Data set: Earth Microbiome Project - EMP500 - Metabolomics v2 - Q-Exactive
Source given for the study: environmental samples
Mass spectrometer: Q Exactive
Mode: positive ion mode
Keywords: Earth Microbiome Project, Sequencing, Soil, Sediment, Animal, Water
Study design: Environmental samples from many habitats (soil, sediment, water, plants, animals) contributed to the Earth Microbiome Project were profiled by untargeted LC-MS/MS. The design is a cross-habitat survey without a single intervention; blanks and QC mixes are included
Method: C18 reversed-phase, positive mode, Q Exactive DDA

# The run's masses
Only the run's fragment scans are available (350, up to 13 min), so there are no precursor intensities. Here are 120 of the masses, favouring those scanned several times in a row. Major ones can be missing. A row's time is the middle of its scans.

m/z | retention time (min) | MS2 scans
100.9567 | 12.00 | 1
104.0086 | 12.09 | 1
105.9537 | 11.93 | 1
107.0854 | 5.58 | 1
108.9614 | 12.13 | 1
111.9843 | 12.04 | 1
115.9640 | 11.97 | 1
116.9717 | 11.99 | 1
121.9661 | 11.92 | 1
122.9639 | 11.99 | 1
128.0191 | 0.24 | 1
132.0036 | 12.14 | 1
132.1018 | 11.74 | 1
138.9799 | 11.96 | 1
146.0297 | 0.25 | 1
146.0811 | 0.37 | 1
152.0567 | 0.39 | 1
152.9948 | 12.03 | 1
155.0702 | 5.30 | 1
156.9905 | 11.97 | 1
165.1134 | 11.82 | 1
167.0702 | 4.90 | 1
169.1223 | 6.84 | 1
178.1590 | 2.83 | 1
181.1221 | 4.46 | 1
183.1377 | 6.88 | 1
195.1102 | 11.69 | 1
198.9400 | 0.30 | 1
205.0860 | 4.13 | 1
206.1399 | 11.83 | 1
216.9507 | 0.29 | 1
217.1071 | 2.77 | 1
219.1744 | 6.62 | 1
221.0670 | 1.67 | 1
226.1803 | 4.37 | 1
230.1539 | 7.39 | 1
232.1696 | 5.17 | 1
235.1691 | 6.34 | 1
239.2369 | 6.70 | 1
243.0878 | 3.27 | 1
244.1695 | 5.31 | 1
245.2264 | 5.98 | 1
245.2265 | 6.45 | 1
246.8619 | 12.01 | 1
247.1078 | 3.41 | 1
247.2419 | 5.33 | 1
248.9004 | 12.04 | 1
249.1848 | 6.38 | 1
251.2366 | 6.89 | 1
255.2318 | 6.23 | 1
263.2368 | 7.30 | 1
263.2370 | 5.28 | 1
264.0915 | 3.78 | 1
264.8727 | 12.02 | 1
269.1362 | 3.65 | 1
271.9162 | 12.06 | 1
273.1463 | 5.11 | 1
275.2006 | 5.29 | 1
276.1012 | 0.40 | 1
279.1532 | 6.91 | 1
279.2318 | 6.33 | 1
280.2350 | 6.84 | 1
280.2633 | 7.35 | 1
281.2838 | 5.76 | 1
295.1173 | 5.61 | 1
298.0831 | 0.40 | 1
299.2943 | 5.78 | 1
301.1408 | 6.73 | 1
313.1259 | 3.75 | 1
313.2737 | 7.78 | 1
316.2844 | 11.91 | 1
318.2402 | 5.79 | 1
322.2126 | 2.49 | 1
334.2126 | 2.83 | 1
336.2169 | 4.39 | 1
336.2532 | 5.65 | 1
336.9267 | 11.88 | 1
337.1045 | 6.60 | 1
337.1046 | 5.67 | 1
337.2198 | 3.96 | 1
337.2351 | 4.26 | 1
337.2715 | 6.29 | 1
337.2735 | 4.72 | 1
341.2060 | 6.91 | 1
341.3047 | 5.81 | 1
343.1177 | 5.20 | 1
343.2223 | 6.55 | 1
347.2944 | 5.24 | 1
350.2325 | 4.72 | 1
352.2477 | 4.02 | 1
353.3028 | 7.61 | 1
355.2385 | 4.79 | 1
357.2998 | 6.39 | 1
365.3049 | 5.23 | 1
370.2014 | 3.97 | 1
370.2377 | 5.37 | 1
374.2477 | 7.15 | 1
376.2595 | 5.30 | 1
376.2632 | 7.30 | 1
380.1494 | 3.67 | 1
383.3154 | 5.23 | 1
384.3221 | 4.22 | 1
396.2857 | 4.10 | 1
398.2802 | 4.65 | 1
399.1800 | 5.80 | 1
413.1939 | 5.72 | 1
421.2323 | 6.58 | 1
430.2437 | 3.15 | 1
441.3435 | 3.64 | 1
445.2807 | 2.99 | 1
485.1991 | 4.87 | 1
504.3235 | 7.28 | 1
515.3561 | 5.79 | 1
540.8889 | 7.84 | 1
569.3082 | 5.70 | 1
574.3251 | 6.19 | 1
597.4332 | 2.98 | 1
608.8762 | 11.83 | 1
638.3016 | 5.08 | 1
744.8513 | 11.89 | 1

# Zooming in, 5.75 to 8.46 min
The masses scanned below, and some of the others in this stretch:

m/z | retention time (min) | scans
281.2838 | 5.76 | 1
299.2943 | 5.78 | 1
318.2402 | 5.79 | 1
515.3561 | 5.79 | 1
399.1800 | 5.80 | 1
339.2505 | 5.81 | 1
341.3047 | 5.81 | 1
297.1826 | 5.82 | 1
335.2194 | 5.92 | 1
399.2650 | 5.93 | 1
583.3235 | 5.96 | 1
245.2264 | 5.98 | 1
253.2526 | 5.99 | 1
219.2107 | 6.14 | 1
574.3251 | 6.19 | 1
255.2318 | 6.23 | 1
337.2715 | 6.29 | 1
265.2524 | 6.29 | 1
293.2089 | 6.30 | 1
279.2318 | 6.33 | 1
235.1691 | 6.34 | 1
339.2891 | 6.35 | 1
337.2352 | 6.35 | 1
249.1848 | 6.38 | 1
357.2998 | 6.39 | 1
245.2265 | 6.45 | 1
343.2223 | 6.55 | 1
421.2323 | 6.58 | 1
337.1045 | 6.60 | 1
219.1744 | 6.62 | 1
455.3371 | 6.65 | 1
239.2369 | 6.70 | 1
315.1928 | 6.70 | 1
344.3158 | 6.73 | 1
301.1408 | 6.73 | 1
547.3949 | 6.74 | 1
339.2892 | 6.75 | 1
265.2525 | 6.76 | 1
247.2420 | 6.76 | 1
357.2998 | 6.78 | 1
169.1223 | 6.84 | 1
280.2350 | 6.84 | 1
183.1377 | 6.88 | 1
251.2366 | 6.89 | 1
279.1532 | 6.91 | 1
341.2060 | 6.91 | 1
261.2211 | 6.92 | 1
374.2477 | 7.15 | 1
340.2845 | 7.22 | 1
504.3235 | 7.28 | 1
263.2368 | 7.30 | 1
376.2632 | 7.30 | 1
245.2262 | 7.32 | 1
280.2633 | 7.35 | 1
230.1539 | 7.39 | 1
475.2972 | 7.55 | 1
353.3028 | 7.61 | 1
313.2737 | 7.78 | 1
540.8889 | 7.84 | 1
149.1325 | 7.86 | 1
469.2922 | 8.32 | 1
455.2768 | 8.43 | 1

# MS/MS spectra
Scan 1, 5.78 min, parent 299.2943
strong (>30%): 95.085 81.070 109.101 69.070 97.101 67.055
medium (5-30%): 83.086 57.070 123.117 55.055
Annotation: C19H39O2+; most likely C19H38O2 as [M+H]+. No structure assigned.
Peaks: 123.117 C9H15+ | 109.101 C8H13+ | 97.101 C7H13+ | 95.085 C7H11+ | 83.086 C6H11+ | 81.070 C6H9+ | 69.070 C5H9+ | 67.055 C5H7+ | 57.070 C4H9+ | 55.055 C4H7+
Ranked candidates for C19H38O2 [M+H]+: nonadec-10-ene-1,2-diol, CCCCCCCCC=CCCCCCCCC(O)CO 0.07 | 10-hydroxynonadecan-2-one, CCCCCCCCCC(O)CCCCCCCC(C)=O 0.05 | other 0.88

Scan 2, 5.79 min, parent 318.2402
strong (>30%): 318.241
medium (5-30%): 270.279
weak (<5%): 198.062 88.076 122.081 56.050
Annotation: Tentative composition C18H33NNaO2+. Another ion of the same compound would help confirm this.

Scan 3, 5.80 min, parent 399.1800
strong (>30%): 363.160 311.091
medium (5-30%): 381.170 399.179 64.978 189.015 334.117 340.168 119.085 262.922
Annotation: Tentative composition C23H27O6+.
Peaks: 399.179 C23H27O6+ precursor | 381.170 C23H25O5+ (H2O lost) | 363.160 C23H23O4+ (2 H2O lost) | 340.168 C21H24O4+• | 311.091 C18H15O5+ (C5H12O lost) | 119.085 C9H11+

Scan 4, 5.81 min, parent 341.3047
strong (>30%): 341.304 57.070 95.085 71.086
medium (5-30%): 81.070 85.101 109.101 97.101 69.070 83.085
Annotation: Composition C21H41O3+; not identified further. Class: Glycerolipids.
Peaks: 341.304 C21H41O3+ precursor | 109.101 C8H13+ | 97.101 C7H13+ | 95.085 C7H11+ | 85.101 C6H13+ | 83.085 C6H11+ | 81.070 C6H9+ | 71.086 C5H11+ | 69.070 C5H9+ | 57.070 C4H9+

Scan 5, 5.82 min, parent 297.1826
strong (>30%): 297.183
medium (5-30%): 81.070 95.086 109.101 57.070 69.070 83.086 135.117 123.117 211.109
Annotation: Tentative composition C18H26NaO2+. Another ion of the same compound would help confirm this.
Peaks: 297.183 C18H26NaO2+ precursor | 211.109 C13H16NaO+ (C5H10O lost) | 135.117 C10H15+ | 123.117 C9H15+ | 109.101 C8H13+ | 95.086 C7H11+ | 83.086 C6H11+ | 81.070 C6H9+ | 69.070 C5H9+ | 57.070 C4H9+

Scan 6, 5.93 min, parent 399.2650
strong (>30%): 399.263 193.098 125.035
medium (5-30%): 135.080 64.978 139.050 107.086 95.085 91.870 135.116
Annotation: Fragments with one fitting formula: 139.050 C6H7N2O2+, 135.080 C9H11O+, 125.035 C5H5N2O2+, 107.086 C8H11+, 95.085 C7H11+. Candidate ion formulas, none certain: C24H35N2O3+, score 0.14. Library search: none.

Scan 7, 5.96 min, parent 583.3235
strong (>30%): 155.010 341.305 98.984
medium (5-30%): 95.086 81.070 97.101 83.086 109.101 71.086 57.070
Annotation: Probably LPI 18:0, C27H53O12P, as [M+H-H2O]+.
Peaks: 341.305 C21H41O3+ | 155.010 C3H8O5P+ | 109.101 C8H13+ | 98.984 H4O4P+ | 97.101 C7H13+ | 95.086 C7H11+ | 83.086 C6H11+ | 81.070 C6H9+ | 71.086 C5H11+ | 57.070 C4H9+

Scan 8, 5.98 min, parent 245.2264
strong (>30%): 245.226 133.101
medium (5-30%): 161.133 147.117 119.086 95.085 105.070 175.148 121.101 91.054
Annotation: Composition C18H29+; not identified further.
Peaks: 245.226 C18H29+ precursor | 175.148 C13H19+ (C5H10 lost) | 161.133 C12H17+ (C6H12 lost) | 147.117 C11H15+ (C7H14 lost) | 133.101 C10H13+ | 121.101 C9H13+ | 119.086 C9H11+ | 105.070 C8H9+ | 95.085 C7H11+ | 91.054 C7H7+

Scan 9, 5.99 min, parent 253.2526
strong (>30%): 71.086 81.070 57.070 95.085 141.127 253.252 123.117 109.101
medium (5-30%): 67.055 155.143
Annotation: Composition C17H33O+; not identified further. Class: Fatty Acyls.
Peaks: 253.252 C17H33O+ precursor | 155.143 C10H19O+ (C7H14 lost) | 141.127 C9H17O+ | 123.117 C9H15+ | 109.101 C8H13+ | 95.085 C7H11+ | 81.070 C6H9+ | 71.086 C5H11+ | 67.055 C5H7+ | 57.070 C4H9+

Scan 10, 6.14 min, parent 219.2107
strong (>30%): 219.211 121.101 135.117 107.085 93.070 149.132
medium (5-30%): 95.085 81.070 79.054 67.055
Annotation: Composition C16H27+; not identified further.
Peaks: 219.211 C16H27+ precursor | 149.132 C11H17+ (C5H10 lost) | 135.117 C10H15+ (C6H12 lost) | 121.101 C9H13+ (C7H14 lost) | 107.085 C8H11+ | 95.085 C7H11+ | 93.070 C7H9+ | 81.070 C6H9+ | 79.054 C6H7+ | 67.055 C5H7+

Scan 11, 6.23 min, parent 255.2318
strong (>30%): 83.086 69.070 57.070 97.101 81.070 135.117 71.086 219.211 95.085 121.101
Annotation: Composition C16H31O2+; not identified further. Class: Fatty Acyls.
Peaks: 219.211 C16H27+ (2 H2O lost) | 135.117 C10H15+ | 121.101 C9H13+ | 97.101 C7H13+ | 95.085 C7H11+ | 83.086 C6H11+ | 81.070 C6H9+ | 71.086 C5H11+ | 69.070 C5H9+ | 57.070 C4H9+

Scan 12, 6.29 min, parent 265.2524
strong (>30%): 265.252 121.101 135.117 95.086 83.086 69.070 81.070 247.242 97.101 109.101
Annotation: Composition C18H33O+; not identified further. Class: Fatty Acyls.
Peaks: 265.252 C18H33O+ precursor | 247.242 C18H31+ (H2O lost) | 135.117 C10H15+ | 121.101 C9H13+ | 109.101 C8H13+ | 97.101 C7H13+ | 95.086 C7H11+ | 83.086 C6H11+ | 81.070 C6H9+ | 69.070 C5H9+

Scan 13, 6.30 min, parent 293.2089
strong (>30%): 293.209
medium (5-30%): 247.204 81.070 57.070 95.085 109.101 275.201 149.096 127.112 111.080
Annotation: Mass differences fit CH2O2 to 247.204. Fragments with one fitting formula: 127.112 C8H15O+, 111.080 C7H11O+, 109.101 C8H13+, 95.085 C7H11+, 81.070 C6H9+, 57.070 C4H9+. No confident formula. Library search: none.

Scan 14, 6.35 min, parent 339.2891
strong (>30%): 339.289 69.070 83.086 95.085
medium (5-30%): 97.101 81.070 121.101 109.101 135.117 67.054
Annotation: Composition C21H39O3+; not identified further. Class: Glycerolipids.
Peaks: 339.289 C21H39O3+ precursor | 135.117 C10H15+ | 121.101 C9H13+ | 109.101 C8H13+ | 97.101 C7H13+ | 95.085 C7H11+ | 83.086 C6H11+ | 81.070 C6H9+ | 69.070 C5H9+ | 67.054 C5H7+

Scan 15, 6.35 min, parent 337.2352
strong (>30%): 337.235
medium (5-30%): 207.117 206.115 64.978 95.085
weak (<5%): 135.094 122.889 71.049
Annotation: Tentative composition C18H34NaO4+. Another ion of the same compound would help confirm this.

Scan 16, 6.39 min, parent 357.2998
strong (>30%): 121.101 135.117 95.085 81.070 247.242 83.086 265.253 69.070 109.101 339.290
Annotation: [M+H]+ of MG 18:1, C21H40O4.
Peaks: 339.290 C21H39O3+ (H2O lost) | 265.253 C18H33O+ (C3H8O3 lost) | 247.242 C18H31+ | 135.117 C10H15+ | 121.101 C9H13+ | 109.101 C8H13+ | 95.085 C7H11+ | 83.086 C6H11+ | 81.070 C6H9+ | 69.070 C5H9+

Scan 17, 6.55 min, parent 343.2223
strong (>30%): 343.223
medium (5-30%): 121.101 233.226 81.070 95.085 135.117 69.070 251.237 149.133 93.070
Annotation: Fragments with one fitting formula: 149.133 C11H17+, 135.117 C10H15+, 121.101 C9H13+, 95.085 C7H11+, 93.070 C7H9+, 81.070 C6H9+, 69.070 C5H9+. No confident formula. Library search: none.

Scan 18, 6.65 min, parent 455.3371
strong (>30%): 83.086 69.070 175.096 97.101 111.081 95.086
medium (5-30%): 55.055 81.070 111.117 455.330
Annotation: Tentative composition C26H47O6+. Another ion of the same compound would help confirm this.
Peaks: 175.096 C8H15O4+ | 111.117 C8H15+ | 111.081 C7H11O+ | 97.101 C7H13+ | 95.086 C7H11+ | 83.086 C6H11+ | 81.070 C6H9+ | 69.070 C5H9+ | 55.055 C4H7+

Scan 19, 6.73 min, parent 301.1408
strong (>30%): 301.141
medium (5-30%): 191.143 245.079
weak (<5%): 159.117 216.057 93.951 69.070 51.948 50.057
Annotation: C16H22NaO4+; most likely C16H22O4 as [M+Na]+. No structure assigned.
Peaks: 301.141 C16H22NaO4+ precursor | 245.079 C12H14NaO4+ (C4H8 lost) | 191.143 C13H19O+ | 159.117 C12H15+ | 69.070 C5H9+
Ranked candidates for C16H22O4 [M+Na]+: Dibutyl phthalate, CCCCOC(=O)c1ccccc1C(=O)OCCCC 0.46 | other 0.54

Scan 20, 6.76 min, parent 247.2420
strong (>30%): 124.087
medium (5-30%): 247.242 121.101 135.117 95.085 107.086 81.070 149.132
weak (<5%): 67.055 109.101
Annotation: Composition C18H31+; not identified further. Some main peaks are unassigned, so the spectrum may be mixed.

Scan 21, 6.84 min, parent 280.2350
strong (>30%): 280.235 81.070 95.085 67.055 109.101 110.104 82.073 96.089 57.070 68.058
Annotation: Composition C18H31O2+; not identified further. Class: Fatty Acyls. The selected precursor is its M+1 isotope peak.

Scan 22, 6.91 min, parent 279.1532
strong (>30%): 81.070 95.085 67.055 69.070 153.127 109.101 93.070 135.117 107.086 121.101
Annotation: Fragments with one fitting formula: 153.127 C10H17O+, 135.117 C10H15+, 121.101 C9H13+, 109.101 C8H13+, 107.086 C8H11+, 95.085 C7H11+, 93.070 C7H9+, 81.070 C6H9+, 69.070 C5H9+, 67.055 C5H7+. Candidate ion formulas, none certain: C15H23N2OS+, score 0.10. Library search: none.

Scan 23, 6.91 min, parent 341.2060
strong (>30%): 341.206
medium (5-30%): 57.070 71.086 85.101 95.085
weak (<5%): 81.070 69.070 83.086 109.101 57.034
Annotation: Fragments with one fitting formula: 109.101 C8H13+, 95.085 C7H11+, 85.101 C6H13+, 83.086 C6H11+, 81.070 C6H9+, 71.086 C5H11+, 69.070 C5H9+, 57.070 C4H9+, 57.034 C3H5O+. Candidate ion formulas, none certain: C17H29N2O5+, score 0.38. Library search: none.

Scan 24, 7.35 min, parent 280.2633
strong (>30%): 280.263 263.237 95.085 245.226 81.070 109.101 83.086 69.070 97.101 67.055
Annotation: Composition C18H34NO+; not identified further. Class: Fatty Acyls.
Peaks: 280.263 C18H34NO+ precursor | 263.237 C18H31O+ (NH3 lost) | 245.226 C18H29+ (H2O + NH3 lost) | 109.101 C8H13+ | 97.101 C7H13+ | 95.085 C7H11+ | 83.086 C6H11+ | 81.070 C6H9+ | 69.070 C5H9+ | 67.055 C5H7+

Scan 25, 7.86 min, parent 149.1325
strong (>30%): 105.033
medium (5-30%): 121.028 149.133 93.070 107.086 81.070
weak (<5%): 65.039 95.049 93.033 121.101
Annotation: Composition C11H17+; not identified further. A better scan would help confirm this.

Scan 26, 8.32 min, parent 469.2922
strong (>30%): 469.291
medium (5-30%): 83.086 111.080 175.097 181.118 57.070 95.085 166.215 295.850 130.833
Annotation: Fragments with one fitting formula: 111.080 C7H11O+, 95.085 C7H11+, 83.086 C6H11+, 57.070 C4H9+. No confident formula. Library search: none.

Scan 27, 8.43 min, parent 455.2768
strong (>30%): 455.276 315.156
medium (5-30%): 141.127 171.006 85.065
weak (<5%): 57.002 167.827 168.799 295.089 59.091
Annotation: Tentative composition C26H40NaO5+.
Peaks: 455.276 C26H40NaO5+ precursor | 315.156 C17H24NaO4+ | 141.127 C9H17O+ | 85.065 C5H9O+

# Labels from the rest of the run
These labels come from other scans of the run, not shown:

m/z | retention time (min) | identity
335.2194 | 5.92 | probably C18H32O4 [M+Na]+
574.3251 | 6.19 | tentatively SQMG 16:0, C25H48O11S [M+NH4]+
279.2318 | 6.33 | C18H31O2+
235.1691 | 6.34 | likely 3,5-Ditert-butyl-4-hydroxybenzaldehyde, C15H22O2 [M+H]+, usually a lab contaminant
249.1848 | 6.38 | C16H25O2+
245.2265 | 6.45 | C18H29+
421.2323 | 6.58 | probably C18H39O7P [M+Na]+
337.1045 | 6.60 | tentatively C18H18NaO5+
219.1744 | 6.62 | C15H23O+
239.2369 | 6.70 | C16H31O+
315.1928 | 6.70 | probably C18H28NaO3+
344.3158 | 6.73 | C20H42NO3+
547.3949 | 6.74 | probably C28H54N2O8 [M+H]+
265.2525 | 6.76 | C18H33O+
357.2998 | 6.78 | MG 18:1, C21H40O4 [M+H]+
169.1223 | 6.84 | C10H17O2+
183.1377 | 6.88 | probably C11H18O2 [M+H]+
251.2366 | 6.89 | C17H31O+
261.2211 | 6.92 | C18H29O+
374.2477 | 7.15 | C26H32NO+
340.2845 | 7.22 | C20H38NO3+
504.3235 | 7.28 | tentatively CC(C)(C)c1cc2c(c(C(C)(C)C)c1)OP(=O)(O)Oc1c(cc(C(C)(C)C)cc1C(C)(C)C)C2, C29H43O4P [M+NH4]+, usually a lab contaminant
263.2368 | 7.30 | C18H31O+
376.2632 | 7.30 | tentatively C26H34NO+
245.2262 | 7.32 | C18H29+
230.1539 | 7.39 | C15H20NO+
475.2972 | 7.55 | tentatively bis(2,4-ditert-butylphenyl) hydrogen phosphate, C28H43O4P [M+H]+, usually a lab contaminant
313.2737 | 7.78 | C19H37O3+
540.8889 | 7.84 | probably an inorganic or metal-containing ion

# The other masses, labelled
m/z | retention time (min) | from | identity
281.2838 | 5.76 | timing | probably [M+H-H2O]+ of the molecule that gives 299.2943 (C19H38O2)
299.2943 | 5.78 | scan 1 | probably C19H38O2 [M+H]+
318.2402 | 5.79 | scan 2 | tentatively C18H33NNaO2+
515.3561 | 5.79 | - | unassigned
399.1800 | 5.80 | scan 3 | tentatively C23H27O6+
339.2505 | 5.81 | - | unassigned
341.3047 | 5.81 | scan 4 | C21H41O3+
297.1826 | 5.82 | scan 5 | tentatively C18H26NaO2+
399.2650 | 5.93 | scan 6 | unassigned
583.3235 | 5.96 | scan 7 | likely LPI 18:0, C27H53O12P [M+H-H2O]+
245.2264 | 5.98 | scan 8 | C18H29+
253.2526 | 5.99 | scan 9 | C17H33O+
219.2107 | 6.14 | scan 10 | C16H27+
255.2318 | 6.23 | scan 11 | C16H31O2+
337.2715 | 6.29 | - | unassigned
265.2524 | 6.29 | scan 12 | C18H33O+
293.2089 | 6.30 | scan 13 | unassigned
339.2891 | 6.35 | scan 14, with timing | probably [M+H-H2O]+ of the molecule that gives 357.2998 (MG 18:1)
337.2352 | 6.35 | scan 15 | tentatively C18H34NaO4+
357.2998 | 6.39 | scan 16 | MG 18:1, C21H40O4 [M+H]+
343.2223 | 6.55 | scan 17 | unassigned
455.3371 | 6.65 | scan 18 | tentatively C26H47O6+
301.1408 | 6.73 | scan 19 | probably C16H22O4 [M+Na]+
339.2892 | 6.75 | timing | probably [M+H-H2O]+ of the molecule that gives 357.2998 (MG 18:1)
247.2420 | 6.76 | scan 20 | probably C18H31+ (the spectrum may be mixed)
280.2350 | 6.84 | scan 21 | perhaps an isotope peak of C18H31O2+
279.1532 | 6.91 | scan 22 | unassigned
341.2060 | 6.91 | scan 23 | unassigned
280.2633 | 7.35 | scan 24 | C18H34NO+
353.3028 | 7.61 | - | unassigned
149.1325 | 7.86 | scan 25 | probably C11H17+
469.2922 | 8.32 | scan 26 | unassigned
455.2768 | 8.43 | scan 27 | tentatively C26H40NaO5+

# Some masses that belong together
- At 5.78 min, 2 masses probably come from one molecule, C19H38O2: 299.2943 [M+H]+ and 281.2838 [M+H-H2O]+.
- At 6.39 min, 2 masses probably come from one molecule, MG 18:1 (C21H40O4): 357.2998 [M+H]+ and 339.2891 [M+H-H2O]+.
- At 6.78 min, 2 masses probably come from one molecule, MG 18:1 (C21H40O4): 357.2998 [M+H]+ and 339.2892 [M+H-H2O]+.